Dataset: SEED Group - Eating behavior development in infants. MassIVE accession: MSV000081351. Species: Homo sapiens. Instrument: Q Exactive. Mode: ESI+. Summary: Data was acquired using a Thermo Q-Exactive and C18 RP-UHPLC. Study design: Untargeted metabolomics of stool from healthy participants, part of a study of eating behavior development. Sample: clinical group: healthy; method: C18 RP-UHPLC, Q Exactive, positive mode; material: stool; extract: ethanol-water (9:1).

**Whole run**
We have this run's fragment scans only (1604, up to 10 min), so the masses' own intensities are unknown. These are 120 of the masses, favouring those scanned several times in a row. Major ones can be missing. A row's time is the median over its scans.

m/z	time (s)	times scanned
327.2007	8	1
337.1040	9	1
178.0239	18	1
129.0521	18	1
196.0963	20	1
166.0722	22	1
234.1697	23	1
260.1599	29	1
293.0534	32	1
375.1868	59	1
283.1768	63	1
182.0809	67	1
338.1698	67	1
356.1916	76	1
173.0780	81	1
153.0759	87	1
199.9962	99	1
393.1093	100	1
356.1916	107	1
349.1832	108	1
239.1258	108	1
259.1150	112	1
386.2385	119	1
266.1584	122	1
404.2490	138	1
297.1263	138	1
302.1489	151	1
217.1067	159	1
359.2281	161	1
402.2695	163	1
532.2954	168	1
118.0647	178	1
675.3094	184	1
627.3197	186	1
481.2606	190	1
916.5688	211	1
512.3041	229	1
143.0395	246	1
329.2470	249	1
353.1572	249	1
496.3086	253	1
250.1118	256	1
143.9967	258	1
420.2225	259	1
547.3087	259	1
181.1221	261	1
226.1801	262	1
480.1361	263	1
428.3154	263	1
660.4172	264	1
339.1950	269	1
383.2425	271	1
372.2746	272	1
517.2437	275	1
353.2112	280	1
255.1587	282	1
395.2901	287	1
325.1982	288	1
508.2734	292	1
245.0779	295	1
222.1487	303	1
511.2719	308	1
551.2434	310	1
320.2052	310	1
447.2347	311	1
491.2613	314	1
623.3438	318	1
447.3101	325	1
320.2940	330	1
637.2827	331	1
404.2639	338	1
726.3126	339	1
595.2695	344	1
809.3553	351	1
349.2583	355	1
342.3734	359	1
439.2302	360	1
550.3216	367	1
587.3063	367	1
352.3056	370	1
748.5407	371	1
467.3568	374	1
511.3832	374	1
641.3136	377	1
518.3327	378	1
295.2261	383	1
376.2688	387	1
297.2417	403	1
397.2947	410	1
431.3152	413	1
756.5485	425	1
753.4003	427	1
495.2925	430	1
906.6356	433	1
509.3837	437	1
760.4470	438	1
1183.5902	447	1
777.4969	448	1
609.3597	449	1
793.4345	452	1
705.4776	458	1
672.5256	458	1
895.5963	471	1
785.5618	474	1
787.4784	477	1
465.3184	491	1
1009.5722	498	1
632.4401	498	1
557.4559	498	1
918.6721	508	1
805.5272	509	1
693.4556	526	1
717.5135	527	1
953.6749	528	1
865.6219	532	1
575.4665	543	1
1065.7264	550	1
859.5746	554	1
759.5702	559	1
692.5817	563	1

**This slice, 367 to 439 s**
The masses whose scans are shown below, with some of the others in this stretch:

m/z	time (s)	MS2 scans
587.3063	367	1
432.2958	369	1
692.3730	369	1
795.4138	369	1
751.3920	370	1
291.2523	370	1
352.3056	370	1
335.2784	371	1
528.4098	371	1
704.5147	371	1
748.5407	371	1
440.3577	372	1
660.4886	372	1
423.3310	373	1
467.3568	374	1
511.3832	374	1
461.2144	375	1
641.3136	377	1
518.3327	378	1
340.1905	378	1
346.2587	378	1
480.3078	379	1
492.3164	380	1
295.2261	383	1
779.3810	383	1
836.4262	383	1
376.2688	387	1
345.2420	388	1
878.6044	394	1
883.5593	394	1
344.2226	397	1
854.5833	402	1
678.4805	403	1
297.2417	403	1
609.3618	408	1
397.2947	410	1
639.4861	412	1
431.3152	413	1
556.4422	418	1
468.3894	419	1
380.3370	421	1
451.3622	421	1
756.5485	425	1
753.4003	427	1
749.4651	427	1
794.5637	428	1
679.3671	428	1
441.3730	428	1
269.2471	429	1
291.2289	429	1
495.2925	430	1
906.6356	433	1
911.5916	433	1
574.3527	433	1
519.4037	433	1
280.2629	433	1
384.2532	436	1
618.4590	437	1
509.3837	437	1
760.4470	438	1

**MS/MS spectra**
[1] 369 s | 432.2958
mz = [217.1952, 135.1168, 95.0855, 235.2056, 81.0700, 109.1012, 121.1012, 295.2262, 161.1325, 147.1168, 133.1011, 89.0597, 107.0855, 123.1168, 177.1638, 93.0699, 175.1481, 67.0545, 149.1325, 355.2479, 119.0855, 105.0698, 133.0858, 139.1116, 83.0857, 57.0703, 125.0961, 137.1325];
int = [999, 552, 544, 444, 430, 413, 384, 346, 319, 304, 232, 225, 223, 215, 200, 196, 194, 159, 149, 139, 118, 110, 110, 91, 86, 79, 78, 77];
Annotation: Ion C22H42NO7+, likely [M+NH4]+ of C22H38O7; structure open. (p = 0.81).
Peak formulas, by exact mass:
- m/z 57.0703 C4H9+
- m/z 67.0545 C5H7+
- m/z 81.0700 C6H9+
- m/z 83.0857 C6H11+
- m/z 89.0597 C4H9O2+
- m/z 93.0699 C7H9+
- m/z 95.0855 C7H11+
- m/z 105.0698 C8H9+
- m/z 107.0855 C8H11+
- m/z 109.1012 C8H13+
- m/z 119.0855 C9H11+
- m/z 123.1168 C9H15+
- m/z 125.0961 C8H13O+
- m/z 135.1168 C10H15+
- m/z 137.1325 C10H17+
- m/z 139.1116 C9H15O+
- m/z 147.1168 C11H15+
- m/z 149.1325 C11H17+
- m/z 161.1325 C12H17+
- m/z 175.1481 C13H19+
- m/z 177.1638 C13H21+
- m/z 217.1952 C16H25+
- m/z 235.2056 C16H27O+
- m/z 295.2262 C18H31O3+
- m/z 355.2479 C20H35O5+ loss of C2H7NO2

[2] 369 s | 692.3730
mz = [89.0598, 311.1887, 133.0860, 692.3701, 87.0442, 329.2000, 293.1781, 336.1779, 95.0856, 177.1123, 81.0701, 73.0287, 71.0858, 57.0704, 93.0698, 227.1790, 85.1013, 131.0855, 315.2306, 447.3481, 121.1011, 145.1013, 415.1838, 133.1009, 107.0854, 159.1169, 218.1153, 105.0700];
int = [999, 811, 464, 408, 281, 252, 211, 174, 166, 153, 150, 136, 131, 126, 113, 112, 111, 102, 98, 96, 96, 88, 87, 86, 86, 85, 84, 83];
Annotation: By mass alone: 159.1169 C12H15+, 145.1013 C11H13+, 131.0855 C10H11+, 107.0854 C8H11+, 105.0700 C8H9+, 95.0856 C7H11+, 93.0698 C7H9+, 89.0598 C4H9O2+, 87.0442 C4H7O2+, 85.1013 C6H13+, 81.0701 C6H9+, 73.0287 C3H5O2+, 71.0858 C5H11+, 57.0704 C4H9+. Possible markers: 89.0598 (polyethylene glycol unit). No formula scored well. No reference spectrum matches.

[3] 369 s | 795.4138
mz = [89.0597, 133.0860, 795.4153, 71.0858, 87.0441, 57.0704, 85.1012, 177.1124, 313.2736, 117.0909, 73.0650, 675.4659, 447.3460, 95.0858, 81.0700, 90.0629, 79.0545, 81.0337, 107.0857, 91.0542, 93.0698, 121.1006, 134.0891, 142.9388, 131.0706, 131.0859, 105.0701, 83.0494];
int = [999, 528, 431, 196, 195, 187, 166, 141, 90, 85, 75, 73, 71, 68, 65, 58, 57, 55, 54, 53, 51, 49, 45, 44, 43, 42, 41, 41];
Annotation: By mass alone: 117.0909 C6H13O2+, 107.0857 C8H11+, 95.0858 C7H11+, 93.0698 C7H9+, 91.0542 C7H7+, 89.0597 C4H9O2+, 87.0441 C4H7O2+, 85.1012 C6H13+, 81.0700 C6H9+, 81.0337 C5H5O+, 79.0545 C6H7+, 73.0650 C4H9O+, 71.0858 C5H11+, 57.0704 C4H9+. Possible markers: 89.0597 (polyethylene glycol unit). No formula scored well. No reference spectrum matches.

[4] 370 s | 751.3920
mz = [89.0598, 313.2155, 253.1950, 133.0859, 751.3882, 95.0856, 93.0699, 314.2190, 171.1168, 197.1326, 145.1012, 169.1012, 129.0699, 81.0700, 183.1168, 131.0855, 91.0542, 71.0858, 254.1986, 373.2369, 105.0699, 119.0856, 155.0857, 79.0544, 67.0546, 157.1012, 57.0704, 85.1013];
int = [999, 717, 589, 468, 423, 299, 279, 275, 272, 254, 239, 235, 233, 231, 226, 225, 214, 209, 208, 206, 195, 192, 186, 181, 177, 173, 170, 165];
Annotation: By mass alone: 171.1168 C13H15+, 169.1012 C13H13+, 157.1012 C12H13+, 155.0857 C12H11+, 145.1012 C11H13+, 131.0855 C10H11+, 129.0699 C10H9+, 119.0856 C9H11+, 105.0699 C8H9+, 95.0856 C7H11+, 93.0699 C7H9+, 91.0542 C7H7+, 89.0598 C4H9O2+, 85.1013 C6H13+, 81.0700 C6H9+, 79.0544 C6H7+, 71.0858 C5H11+, 67.0546 C5H7+, 57.0704 C4H9+. Possible markers: 91.0542 (benzyl or tropylium), 89.0598 (polyethylene glycol unit). No formula scored well. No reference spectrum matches.

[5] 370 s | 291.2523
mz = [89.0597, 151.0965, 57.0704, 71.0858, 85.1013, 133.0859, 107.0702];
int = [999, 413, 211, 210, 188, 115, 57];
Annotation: [M+H]+ of C16H34O4; a weak lead is 2-[2-(2-decoxyethoxy)ethoxy]ethanol, CCCCCCCCCCOCCOCCOCCO or something close to it. (p = 0.70). Likely class: Organooxygen compounds.
Peak formulas, by exact mass:
- m/z 57.0704 C4H9+
- m/z 71.0858 C5H11+
- m/z 85.1013 C6H13+
- m/z 107.0702 C4H11O3+
- m/z 151.0965 C6H15O4+

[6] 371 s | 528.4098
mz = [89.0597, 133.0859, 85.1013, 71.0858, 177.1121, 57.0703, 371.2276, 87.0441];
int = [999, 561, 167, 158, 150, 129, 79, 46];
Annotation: [M+NH4]+ of C26H54O9; probably CCCCCCCCCCOCCOCCOCCOCCOCCOCCOCCOCCO or a near isomer. (p = 0.71).
Peak formulas, by exact mass:
- m/z 57.0703 C4H9+
- m/z 71.0858 C5H11+
- m/z 85.1013 C6H13+
- m/z 87.0441 C4H7O2+
- m/z 89.0597 C4H9O2+
- m/z 177.1121 C8H17O4+
- m/z 371.2276 C16H35O9+

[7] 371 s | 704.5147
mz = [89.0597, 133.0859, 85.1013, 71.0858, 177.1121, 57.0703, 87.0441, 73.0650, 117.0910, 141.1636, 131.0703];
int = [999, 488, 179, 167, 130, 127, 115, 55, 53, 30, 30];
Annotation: [M+NH4]+ of C34H70O13; a weak lead is CCCCCCCCCCOCCOCCOCCOCCOCCOCCOCCOCCOCCOCCOCCOCCO or something close to it. (p = 0.58). Likely class: Organooxygen compounds.
Peak formulas, by exact mass:
- m/z 57.0703 C4H9+
- m/z 71.0858 C5H11+
- m/z 73.0650 C4H9O+
- m/z 85.1013 C6H13+
- m/z 87.0441 C4H7O2+
- m/z 89.0597 C4H9O2+
- m/z 117.0910 C6H13O2+
- m/z 177.1121 C8H17O4+

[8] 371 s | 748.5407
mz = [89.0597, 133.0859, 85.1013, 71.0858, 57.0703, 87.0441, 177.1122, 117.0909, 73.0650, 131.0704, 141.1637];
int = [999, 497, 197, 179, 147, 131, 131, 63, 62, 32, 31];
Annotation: [M+NH4]+ of C36H74O14; a weak lead is CCCCCCCCCCOCCOCCOCCOCCOCCOCCOCCOCCOCCOCCOCCOCCOCCO or something close to it. (p = 0.61). Likely class: Organooxygen compounds.
Peak formulas, by exact mass:
- m/z 57.0703 C4H9+
- m/z 71.0858 C5H11+
- m/z 73.0650 C4H9O+
- m/z 85.1013 C6H13+
- m/z 87.0441 C4H7O2+
- m/z 89.0597 C4H9O2+
- m/z 117.0909 C6H13O2+
- m/z 177.1122 C8H17O4+

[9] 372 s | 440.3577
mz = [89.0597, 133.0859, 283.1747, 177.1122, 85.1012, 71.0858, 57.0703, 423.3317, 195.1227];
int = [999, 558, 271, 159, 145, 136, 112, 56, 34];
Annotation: [M+NH4]+ of C22H46O7; a weak lead is CCCCCCCCCCOCCOCCOCCOCCOCCOCCO or something close to it. (p = 0.64). Likely class: Organooxygen compounds.
Peak formulas, by exact mass:
- m/z 57.0703 C4H9+
- m/z 71.0858 C5H11+
- m/z 85.1012 C6H13+
- m/z 89.0597 C4H9O2+
- m/z 177.1122 C8H17O4+
- m/z 283.1747 C12H27O7+
- m/z 423.3317 C22H47O7+ loss of NH3

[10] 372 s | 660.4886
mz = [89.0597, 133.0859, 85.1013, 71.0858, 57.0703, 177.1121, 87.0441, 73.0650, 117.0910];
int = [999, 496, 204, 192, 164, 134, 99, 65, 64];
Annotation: [M+NH4]+ of C32H66O12; a weak lead is CCCCCCCCCCOCCOCCOCCOCCOCCOCCOCCOCCOCCOCCOCCO or something close to it. (p = 0.61). Likely class: Organooxygen compounds.
Peak formulas, by exact mass:
- m/z 57.0703 C4H9+
- m/z 71.0858 C5H11+
- m/z 73.0650 C4H9O+
- m/z 85.1013 C6H13+
- m/z 87.0441 C4H7O2+
- m/z 89.0597 C4H9O2+
- m/z 117.0910 C6H13O2+
- m/z 177.1121 C8H17O4+

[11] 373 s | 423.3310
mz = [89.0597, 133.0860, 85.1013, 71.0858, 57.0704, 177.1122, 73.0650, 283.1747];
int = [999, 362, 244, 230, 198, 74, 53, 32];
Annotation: Elutes with scan 9, and the two masses fit one molecule, C22H46O7, as [M+NH4]+ there and [M+H]+ here. [M+H]+ of C22H46O7; a weak lead is CCCCCCCCCCOCCOCCOCCOCCOCCOCCO or something close to it. (p = 0.60). Likely class: Organooxygen compounds.
Peak formulas, by exact mass:
- m/z 57.0704 C4H9+
- m/z 71.0858 C5H11+
- m/z 73.0650 C4H9O+
- m/z 85.1013 C6H13+
- m/z 89.0597 C4H9O2+
- m/z 177.1122 C8H17O4+

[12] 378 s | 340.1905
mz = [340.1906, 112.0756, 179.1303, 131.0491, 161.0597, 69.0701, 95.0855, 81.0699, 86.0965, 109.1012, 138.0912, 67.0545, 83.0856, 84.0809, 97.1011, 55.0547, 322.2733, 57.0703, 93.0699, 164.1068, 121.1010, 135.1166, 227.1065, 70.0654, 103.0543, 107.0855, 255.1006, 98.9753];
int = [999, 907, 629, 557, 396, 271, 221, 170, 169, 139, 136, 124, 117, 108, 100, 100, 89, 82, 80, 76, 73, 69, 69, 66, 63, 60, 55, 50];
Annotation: Composition C21H26NO3+; not identified further. (p = 0.99).
Peak formulas, by exact mass:
- m/z 55.0547 C4H7+
- m/z 57.0703 C4H9+
- m/z 67.0545 C5H7+
- m/z 69.0701 C5H9+
- m/z 70.0654 C4H8N+
- m/z 81.0699 C6H9+
- m/z 83.0856 C6H11+
- m/z 84.0809 C5H10N+
- m/z 86.0965 C5H12N+
- m/z 93.0699 C7H9+
- m/z 95.0855 C7H11+
- m/z 97.1011 C7H13+
- m/z 103.0543 C8H7+
- m/z 107.0855 C8H11+
- m/z 109.1012 C8H13+
- m/z 112.0756 C6H10NO+
- m/z 131.0491 C9H7O+
- m/z 135.1166 C10H15+
- m/z 138.0912 C8H12NO+
- m/z 161.0597 C10H9O2+
- m/z 164.1068 C10H14NO+
- m/z 179.1303 C11H17NO+•
- m/z 227.1065 C15H15O2+
- m/z 255.1006 C16H15O3+ loss of C5H11N
- m/z 340.1906 precursor

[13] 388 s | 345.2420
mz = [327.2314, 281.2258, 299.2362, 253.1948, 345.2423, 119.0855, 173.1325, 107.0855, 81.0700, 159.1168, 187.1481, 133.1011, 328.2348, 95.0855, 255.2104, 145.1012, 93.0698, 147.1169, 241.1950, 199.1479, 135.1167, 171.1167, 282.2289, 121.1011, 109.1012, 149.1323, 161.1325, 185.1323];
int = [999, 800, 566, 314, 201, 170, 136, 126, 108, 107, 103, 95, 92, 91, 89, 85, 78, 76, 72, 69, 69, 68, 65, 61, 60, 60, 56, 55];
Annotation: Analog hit: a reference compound | CC1(C(=O)O)CCCC2(C)C1CCC13CC(CCC21)C1(CO)OC31 | [M+H-H2O]+ | delta +28.0313 | +C2H4. 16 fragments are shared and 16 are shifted. That gives C22H33O3+. The formula is firmer than the structure.
Peak formulas, by exact mass:
- m/z 81.0700 C6H9+
- m/z 93.0698 C7H9+
- m/z 95.0855 C7H11+
- m/z 107.0855 C8H11+
- m/z 109.1012 C8H13+
- m/z 119.0855 C9H11+
- m/z 135.1167 C10H15+
- m/z 145.1012 C11H13+
- m/z 147.1169 C11H15+
- m/z 149.1323 C11H17+
- m/z 159.1168 C12H15+
- m/z 161.1325 C12H17+
- m/z 171.1167 C13H15+
- m/z 173.1325 C13H17+
- m/z 185.1323 C14H17+
- m/z 187.1481 C14H19+
- m/z 199.1479 C15H19+
- m/z 241.1950 C18H25+
- m/z 253.1948 C19H25+ loss of C3H8O3
- m/z 281.2258 C21H29+ loss of CH2O2 + H2O
- m/z 299.2362 C21H31O+ loss of CH2O2
- m/z 327.2314 C22H31O2+ loss of H2O
- m/z 345.2423 precursor

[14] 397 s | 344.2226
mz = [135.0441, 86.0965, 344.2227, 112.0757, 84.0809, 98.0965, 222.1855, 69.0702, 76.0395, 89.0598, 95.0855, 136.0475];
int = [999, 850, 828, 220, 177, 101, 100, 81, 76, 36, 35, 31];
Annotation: Neutral formula C21H29NO3 ([M+H]+); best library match Piperolein B, SMILES C1CCCN(C(=O)CCCCCCC=Cc2ccc3c(c2)OCO3)C1. No standard was run, so an isomer is possible. (Organoheterocyclic compounds > Benzodioxoles).
Peak formulas, by exact mass:
- m/z 69.0702 C5H9+
- m/z 84.0809 C5H10N+ tetrahydropyridinium (piperidine type)
- m/z 86.0965 C5H12N+ (piece *N1CCCCC1)
- m/z 95.0855 C7H11+
- m/z 98.0965 C6H12N+
- m/z 112.0757 C6H10NO+ (piece *C(=O)N1CCCCC1)
- m/z 135.0441 C8H7O2+
- m/z 222.1855 C14H24NO+ (piece *C=CCCCCCCC(=O)N1CCCCC1)
- m/z 344.2227 precursor

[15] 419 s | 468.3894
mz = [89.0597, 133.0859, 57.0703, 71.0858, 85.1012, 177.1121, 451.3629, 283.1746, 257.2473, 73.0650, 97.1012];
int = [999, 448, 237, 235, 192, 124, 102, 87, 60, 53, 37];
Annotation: [M+NH4]+ of C24H50O7; a weak lead is Hexaethylene glycol monododecyl ether, CCCCCCCCCCCCOCCOCCOCCOCCOCCOCCO or something close to it. (p = 0.57).
Peak formulas, by exact mass:
- m/z 57.0703 C4H9+
- m/z 71.0858 C5H11+
- m/z 73.0650 C4H9O+
- m/z 85.1012 C6H13+
- m/z 257.2473 C16H33O2+
- m/z 283.1746 C12H27O7+
- m/z 451.3629 C24H51O7+ loss of NH3

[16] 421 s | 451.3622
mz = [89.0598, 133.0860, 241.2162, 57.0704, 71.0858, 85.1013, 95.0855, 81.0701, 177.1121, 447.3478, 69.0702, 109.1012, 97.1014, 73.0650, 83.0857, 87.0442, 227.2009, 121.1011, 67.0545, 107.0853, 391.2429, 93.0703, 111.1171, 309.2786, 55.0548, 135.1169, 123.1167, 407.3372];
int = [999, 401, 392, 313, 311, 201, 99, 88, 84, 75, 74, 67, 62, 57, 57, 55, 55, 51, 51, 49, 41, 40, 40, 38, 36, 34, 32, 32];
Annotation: Comes out with scan 15, and the two masses fit one molecule, C24H50O7, as [M+NH4]+ there and [M+H]+ here. So this ion is probably C24H51O7+.
Peak formulas, by exact mass:
- m/z 57.0704 C4H9+
- m/z 67.0545 C5H7+
- m/z 69.0702 C5H9+
- m/z 71.0858 C5H11+
- m/z 73.0650 C4H9O+
- m/z 81.0701 C6H9+
- m/z 83.0857 C6H11+
- m/z 85.1013 C6H13+
- m/z 87.0442 C4H7O2+
- m/z 93.0703 C7H9+
- m/z 95.0855 C7H11+
- m/z 97.1014 C7H13+
- m/z 107.0853 C8H11+
- m/z 109.1012 C8H13+
- m/z 227.2009 C14H27O2+
- m/z 241.2162 C15H29O2+
Chance of each structure for C24H50O7 [M+H]+:
- Hexaethylene glycol monododecyl ether, CCCCCCCCCCCCOCCOCCOCCOCCOCCOCCO (0.26)
- other (0.74)

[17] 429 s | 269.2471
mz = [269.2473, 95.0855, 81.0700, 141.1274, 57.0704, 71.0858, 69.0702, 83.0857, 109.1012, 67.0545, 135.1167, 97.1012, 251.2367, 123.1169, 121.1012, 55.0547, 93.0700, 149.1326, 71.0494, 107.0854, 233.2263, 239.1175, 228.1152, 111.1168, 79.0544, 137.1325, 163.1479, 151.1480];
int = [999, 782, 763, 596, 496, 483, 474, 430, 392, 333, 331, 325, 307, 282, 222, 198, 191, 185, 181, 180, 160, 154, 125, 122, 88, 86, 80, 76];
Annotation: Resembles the [M+H]+ spectrum of FA 18:1 (m/z 283.2632); the precursor differs by -CH2. (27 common, 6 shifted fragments) Formula C17H32O2, [M+H]+. Reads as one CH2 fewer (demethylated form or lower homolog). The scaffold is a hypothesis.
Peak formulas, by exact mass:
- m/z 55.0547 C4H7+
- m/z 57.0704 C4H9+
- m/z 67.0545 C5H7+
- m/z 69.0702 C5H9+
- m/z 71.0494 C4H7O+
- m/z 71.0858 C5H11+
- m/z 79.0544 C6H7+
- m/z 81.0700 C6H9+
- m/z 83.0857 C6H11+
- m/z 93.0700 C7H9+
- m/z 95.0855 C7H11+
- m/z 97.1012 C7H13+
- m/z 107.0854 C8H11+
- m/z 109.1012 C8H13+
- m/z 111.1168 C8H15+
- m/z 123.1169 C9H15+
- m/z 135.1167 C10H15+
- m/z 137.1325 C10H17+
- m/z 141.1274 C9H17O+
- m/z 151.1480 C11H19+
- m/z 233.2263 C17H29+ loss of 2 H2O
- m/z 251.2367 C17H31O+ loss of H2O
- m/z 269.2473 precursor

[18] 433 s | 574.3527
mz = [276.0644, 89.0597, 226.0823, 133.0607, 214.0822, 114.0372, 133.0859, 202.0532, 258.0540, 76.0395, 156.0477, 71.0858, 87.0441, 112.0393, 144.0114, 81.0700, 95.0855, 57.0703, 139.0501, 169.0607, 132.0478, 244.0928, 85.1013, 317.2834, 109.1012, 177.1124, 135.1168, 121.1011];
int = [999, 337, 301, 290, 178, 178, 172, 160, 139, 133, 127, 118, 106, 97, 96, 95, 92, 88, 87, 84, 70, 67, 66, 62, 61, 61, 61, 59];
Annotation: By mass alone: 169.0607 C7H9N2O3+, 139.0501 C6H7N2O2+, 135.1168 C10H15+, 112.0393 C5H6NO2+, 109.1012 C8H13+, 95.0855 C7H11+, 89.0597 C4H9O2+, 87.0441 C4H7O2+, 85.1013 C6H13+, 81.0700 C6H9+, 76.0395 C2H6NO2+, 71.0858 C5H11+, 57.0703 C4H9+. Possible markers: 89.0597 (polyethylene glycol unit). No formula scored well. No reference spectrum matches.

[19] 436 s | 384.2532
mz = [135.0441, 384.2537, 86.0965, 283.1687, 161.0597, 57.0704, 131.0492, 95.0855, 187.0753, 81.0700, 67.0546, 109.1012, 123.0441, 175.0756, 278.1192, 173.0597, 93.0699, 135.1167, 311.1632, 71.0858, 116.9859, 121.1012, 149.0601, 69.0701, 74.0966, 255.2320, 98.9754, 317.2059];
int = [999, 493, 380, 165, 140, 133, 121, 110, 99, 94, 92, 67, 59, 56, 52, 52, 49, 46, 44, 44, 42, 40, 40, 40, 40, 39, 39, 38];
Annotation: [M+H]+, C24H33NO3, c12cc(C=CCCCCCCC=CC=CC(=O)NCC(C)C)ccc1OCO2, guineensine [level 2] The spectrum does not place double bonds or branches. Class: Organoheterocyclic compounds / Benzodioxoles.
Peak formulas, by exact mass:
- m/z 57.0704 C4H9+
- m/z 67.0546 C5H7+
- m/z 74.0966 C4H12N+
- m/z 81.0700 C6H9+
- m/z 86.0965 C5H12N+
- m/z 95.0855 C7H11+
- m/z 109.1012 C8H13+
- m/z 123.0441 C7H7O2+
- m/z 131.0492 C9H7O+
- m/z 135.0441 C8H7O2+
- m/z 149.0601 C9H9O2+
- m/z 161.0597 C10H9O2+
- m/z 173.0597 C11H9O2+
- m/z 175.0756 C11H11O2+
- m/z 187.0753 C12H11O2+
- m/z 283.1687 C19H23O2+
- m/z 311.1632 C20H23O3+ loss of C4H11N
- m/z 384.2537 precursor

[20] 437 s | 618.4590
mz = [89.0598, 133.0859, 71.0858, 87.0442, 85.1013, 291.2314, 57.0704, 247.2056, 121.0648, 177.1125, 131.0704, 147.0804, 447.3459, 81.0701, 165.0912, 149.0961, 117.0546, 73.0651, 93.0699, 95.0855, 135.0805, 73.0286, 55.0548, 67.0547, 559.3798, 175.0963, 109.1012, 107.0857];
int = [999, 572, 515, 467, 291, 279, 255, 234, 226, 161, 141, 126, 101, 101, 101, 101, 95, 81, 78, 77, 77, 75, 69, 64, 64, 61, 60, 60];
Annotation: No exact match. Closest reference: Nonoxynol-9, CCCCCCCCCc1ccc(OCCOCCOCCOCCOCCOCCOCCOCCOCCO)cc1 ([M+NH4]+ 634.4525), shifted by -15.9949 (-O). 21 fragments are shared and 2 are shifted. That gives C33H60O9 ([M+NH4]+). Likely change: one oxygen fewer (a deoxy form). Treat the relationship as a lead only.
Peak formulas, by exact mass:
- m/z 57.0704 C4H9+
- m/z 71.0858 C5H11+
- m/z 73.0651 C4H9O+
- m/z 85.1013 C6H13+
- m/z 87.0442 C4H7O2+
- m/z 93.0699 C7H9+
- m/z 121.0648 C8H9O+
- m/z 131.0704 C6H11O3+
- m/z 135.0805 C9H11O+
- m/z 147.0804 C10H11O+
- m/z 149.0961 C10H13O+
- m/z 165.0912 C10H13O2+
- m/z 175.0963 C8H15O4+
- m/z 247.2056 C17H27O+
- m/z 291.2314 C19H31O2+

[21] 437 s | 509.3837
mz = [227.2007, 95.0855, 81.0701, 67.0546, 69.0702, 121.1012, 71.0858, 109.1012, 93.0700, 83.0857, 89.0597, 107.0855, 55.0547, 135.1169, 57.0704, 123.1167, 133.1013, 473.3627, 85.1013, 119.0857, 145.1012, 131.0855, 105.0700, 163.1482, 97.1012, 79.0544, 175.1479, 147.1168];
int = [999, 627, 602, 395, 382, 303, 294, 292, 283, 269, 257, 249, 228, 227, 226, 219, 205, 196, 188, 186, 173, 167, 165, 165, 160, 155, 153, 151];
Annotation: Ion C30H53O6+, likely [M+H]+ of C30H52O6; structure open. (p = 0.93).
Peak formulas, by exact mass:
- m/z 55.0547 C4H7+
- m/z 57.0704 C4H9+
- m/z 67.0546 C5H7+
- m/z 69.0702 C5H9+
- m/z 71.0858 C5H11+
- m/z 79.0544 C6H7+
- m/z 81.0701 C6H9+
- m/z 83.0857 C6H11+
- m/z 85.1013 C6H13+
- m/z 93.0700 C7H9+
- m/z 95.0855 C7H11+
- m/z 97.1012 C7H13+
- m/z 105.0700 C8H9+
- m/z 107.0855 C8H11+
- m/z 109.1012 C8H13+
- m/z 119.0857 C9H11+
- m/z 123.1167 C9H15+
- m/z 131.0855 C10H11+
- m/z 135.1169 C10H15+
- m/z 145.1012 C11H13+
- m/z 147.1168 C11H15+
- m/z 163.1482 C12H19+
- m/z 175.1479 C13H19+
- m/z 227.2007 C14H27O2+
- m/z 473.3627 C30H49O4+ loss of 2 H2O

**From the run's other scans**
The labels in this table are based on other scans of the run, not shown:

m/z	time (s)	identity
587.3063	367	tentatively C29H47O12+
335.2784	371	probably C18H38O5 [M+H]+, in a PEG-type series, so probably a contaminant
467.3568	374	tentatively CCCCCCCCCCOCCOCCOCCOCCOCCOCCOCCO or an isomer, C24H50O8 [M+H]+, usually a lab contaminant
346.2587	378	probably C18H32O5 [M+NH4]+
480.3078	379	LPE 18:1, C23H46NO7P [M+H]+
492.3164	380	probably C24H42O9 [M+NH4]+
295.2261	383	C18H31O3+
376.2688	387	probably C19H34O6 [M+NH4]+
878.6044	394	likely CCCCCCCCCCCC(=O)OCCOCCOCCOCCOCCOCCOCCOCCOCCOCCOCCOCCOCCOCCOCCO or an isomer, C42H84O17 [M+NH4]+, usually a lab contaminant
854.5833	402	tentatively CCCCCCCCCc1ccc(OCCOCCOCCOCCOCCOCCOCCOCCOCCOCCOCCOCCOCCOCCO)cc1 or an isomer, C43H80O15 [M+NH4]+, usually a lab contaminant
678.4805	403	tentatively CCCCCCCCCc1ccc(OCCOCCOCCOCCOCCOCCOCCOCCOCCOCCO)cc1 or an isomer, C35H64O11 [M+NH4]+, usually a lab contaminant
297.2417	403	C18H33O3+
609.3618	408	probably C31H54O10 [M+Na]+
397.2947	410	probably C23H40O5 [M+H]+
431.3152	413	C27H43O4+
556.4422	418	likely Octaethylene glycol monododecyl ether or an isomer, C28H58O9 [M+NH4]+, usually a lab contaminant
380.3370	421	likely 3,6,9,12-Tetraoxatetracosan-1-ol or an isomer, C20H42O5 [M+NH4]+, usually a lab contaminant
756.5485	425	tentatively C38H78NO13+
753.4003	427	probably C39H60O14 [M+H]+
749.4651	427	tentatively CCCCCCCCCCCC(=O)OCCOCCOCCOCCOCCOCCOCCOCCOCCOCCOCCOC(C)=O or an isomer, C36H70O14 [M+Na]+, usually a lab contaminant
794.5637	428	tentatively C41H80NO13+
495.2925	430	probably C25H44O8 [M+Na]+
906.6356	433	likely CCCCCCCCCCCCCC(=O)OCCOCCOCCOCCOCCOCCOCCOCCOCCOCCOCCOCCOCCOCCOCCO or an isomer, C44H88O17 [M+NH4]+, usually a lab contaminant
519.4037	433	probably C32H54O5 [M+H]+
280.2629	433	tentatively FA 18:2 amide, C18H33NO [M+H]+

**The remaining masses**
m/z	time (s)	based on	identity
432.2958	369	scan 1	probably C22H38O7 [M+NH4]+
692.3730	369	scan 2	unassigned
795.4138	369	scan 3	unassigned
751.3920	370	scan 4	unassigned
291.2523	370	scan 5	tentatively 2-[2-(2-decoxyethoxy)ethoxy]ethanol or an isomer, C16H34O4 [M+H]+, usually a lab contaminant
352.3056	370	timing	probably [M+NH4]+ of the molecule that gives 335.2784 (C18H38O5), in a PEG-type series, so probably a contaminant
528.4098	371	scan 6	likely CCCCCCCCCCOCCOCCOCCOCCOCCOCCOCCOCCO or an isomer, C26H54O9 [M+NH4]+, usually a lab contaminant
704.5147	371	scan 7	tentatively CCCCCCCCCCOCCOCCOCCOCCOCCOCCOCCOCCOCCOCCOCCOCCO or an isomer, C34H70O13 [M+NH4]+, usually a lab contaminant
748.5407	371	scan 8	tentatively CCCCCCCCCCOCCOCCOCCOCCOCCOCCOCCOCCOCCOCCOCCOCCOCCO or an isomer, C36H74O14 [M+NH4]+, usually a lab contaminant
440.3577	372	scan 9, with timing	probably [M+NH4]+ of the molecule that gives 423.3310 (tentatively CCCCCCCCCCOCCOCCOCCOCCOCCOCCO or an isomer), usually a lab contaminant
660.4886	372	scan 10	tentatively CCCCCCCCCCOCCOCCOCCOCCOCCOCCOCCOCCOCCOCCOCCO or an isomer, C32H66O12 [M+NH4]+, usually a lab contaminant
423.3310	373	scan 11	tentatively CCCCCCCCCCOCCOCCOCCOCCOCCOCCO or an isomer, C22H46O7 [M+H]+, usually a lab contaminant
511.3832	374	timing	probably [M+H]+ of the molecule that gives 528.4098 (likely CCCCCCCCCCOCCOCCOCCOCCOCCOCCOCCOCCO or an isomer), usually a lab contaminant
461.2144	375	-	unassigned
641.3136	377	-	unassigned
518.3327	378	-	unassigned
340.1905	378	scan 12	C21H26NO3+
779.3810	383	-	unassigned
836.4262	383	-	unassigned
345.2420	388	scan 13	C22H33O3+
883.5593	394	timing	probably [M+Na]+ of the molecule that gives 878.6044 (C42H84O17), usually a lab contaminant
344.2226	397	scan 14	putatively Piperolein B, C21H29NO3 [M+H]+
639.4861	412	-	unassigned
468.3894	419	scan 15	tentatively Hexaethylene glycol monododecyl ether or an isomer, C24H50O7 [M+NH4]+, usually a lab contaminant
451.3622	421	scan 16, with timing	probably [M+H]+ of the molecule that gives 468.3894 (tentatively Hexaethylene glycol monododecyl ether or an isomer), usually a lab contaminant
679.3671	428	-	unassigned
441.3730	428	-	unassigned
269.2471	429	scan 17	probably C17H32O2 [M+H]+
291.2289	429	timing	probably [M+Na]+ of the molecule that gives 269.2471 (C17H32O2)
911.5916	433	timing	probably [M+Na]+ of the molecule that gives 906.6356 (C44H88O17), usually a lab contaminant
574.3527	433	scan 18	unassigned
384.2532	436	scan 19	putatively guineensine or an isomer, C24H33NO3 [M+H]+
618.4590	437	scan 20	probably C33H60O9 [M+NH4]+
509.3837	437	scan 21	probably C30H52O6 [M+H]+
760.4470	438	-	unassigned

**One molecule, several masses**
- At 371 s, 2 masses probably come from one molecule, C18H38O5, in a PEG-type series, so probably a contaminant: 335.2784 [M+H]+ and 352.3056 [M+NH4]+.
- At 371 s, 2 masses probably come from one molecule, likely CCCCCCCCCCOCCOCCOCCOCCOCCOCCOCCOCCO or an isomer (C26H54O9), usually a lab contaminant: 528.4098 [M+NH4]+ and 511.3832 [M+H]+.
- At 373 s, 2 masses probably come from one molecule, tentatively CCCCCCCCCCOCCOCCOCCOCCOCCOCCO or an isomer (C22H46O7), usually a lab contaminant: 423.3310 [M+H]+ and 440.3577 [M+NH4]+.
- At 394 s, 2 masses probably come from one molecule, likely CCCCCCCCCCCC(=O)OCCOCCOCCOCCOCCOCCOCCOCCOCCOCCOCCOCCOCCOCCOCCO or an isomer (C42H84O17), usually a lab contaminant: 878.6044 [M+NH4]+ and 883.5593 [M+Na]+.
- At 419 s, 2 masses probably come from one molecule, tentatively Hexaethylene glycol monododecyl ether or an isomer (C24H50O7), usually a lab contaminant: 468.3894 [M+NH4]+ and 451.3622 [M+H]+.
- At 429 s, 2 masses probably come from one molecule, C17H32O2: 269.2471 [M+H]+ and 291.2289 [M+Na]+.
- At 433 s, 2 masses probably come from one molecule, likely CCCCCCCCCCCCCC(=O)OCCOCCOCCOCCOCCOCCOCCOCCOCCOCCOCCOCCOCCOCCOCCO or an isomer (C44H88O17), usually a lab contaminant: 906.6356 [M+NH4]+ and 911.5916 [M+Na]+.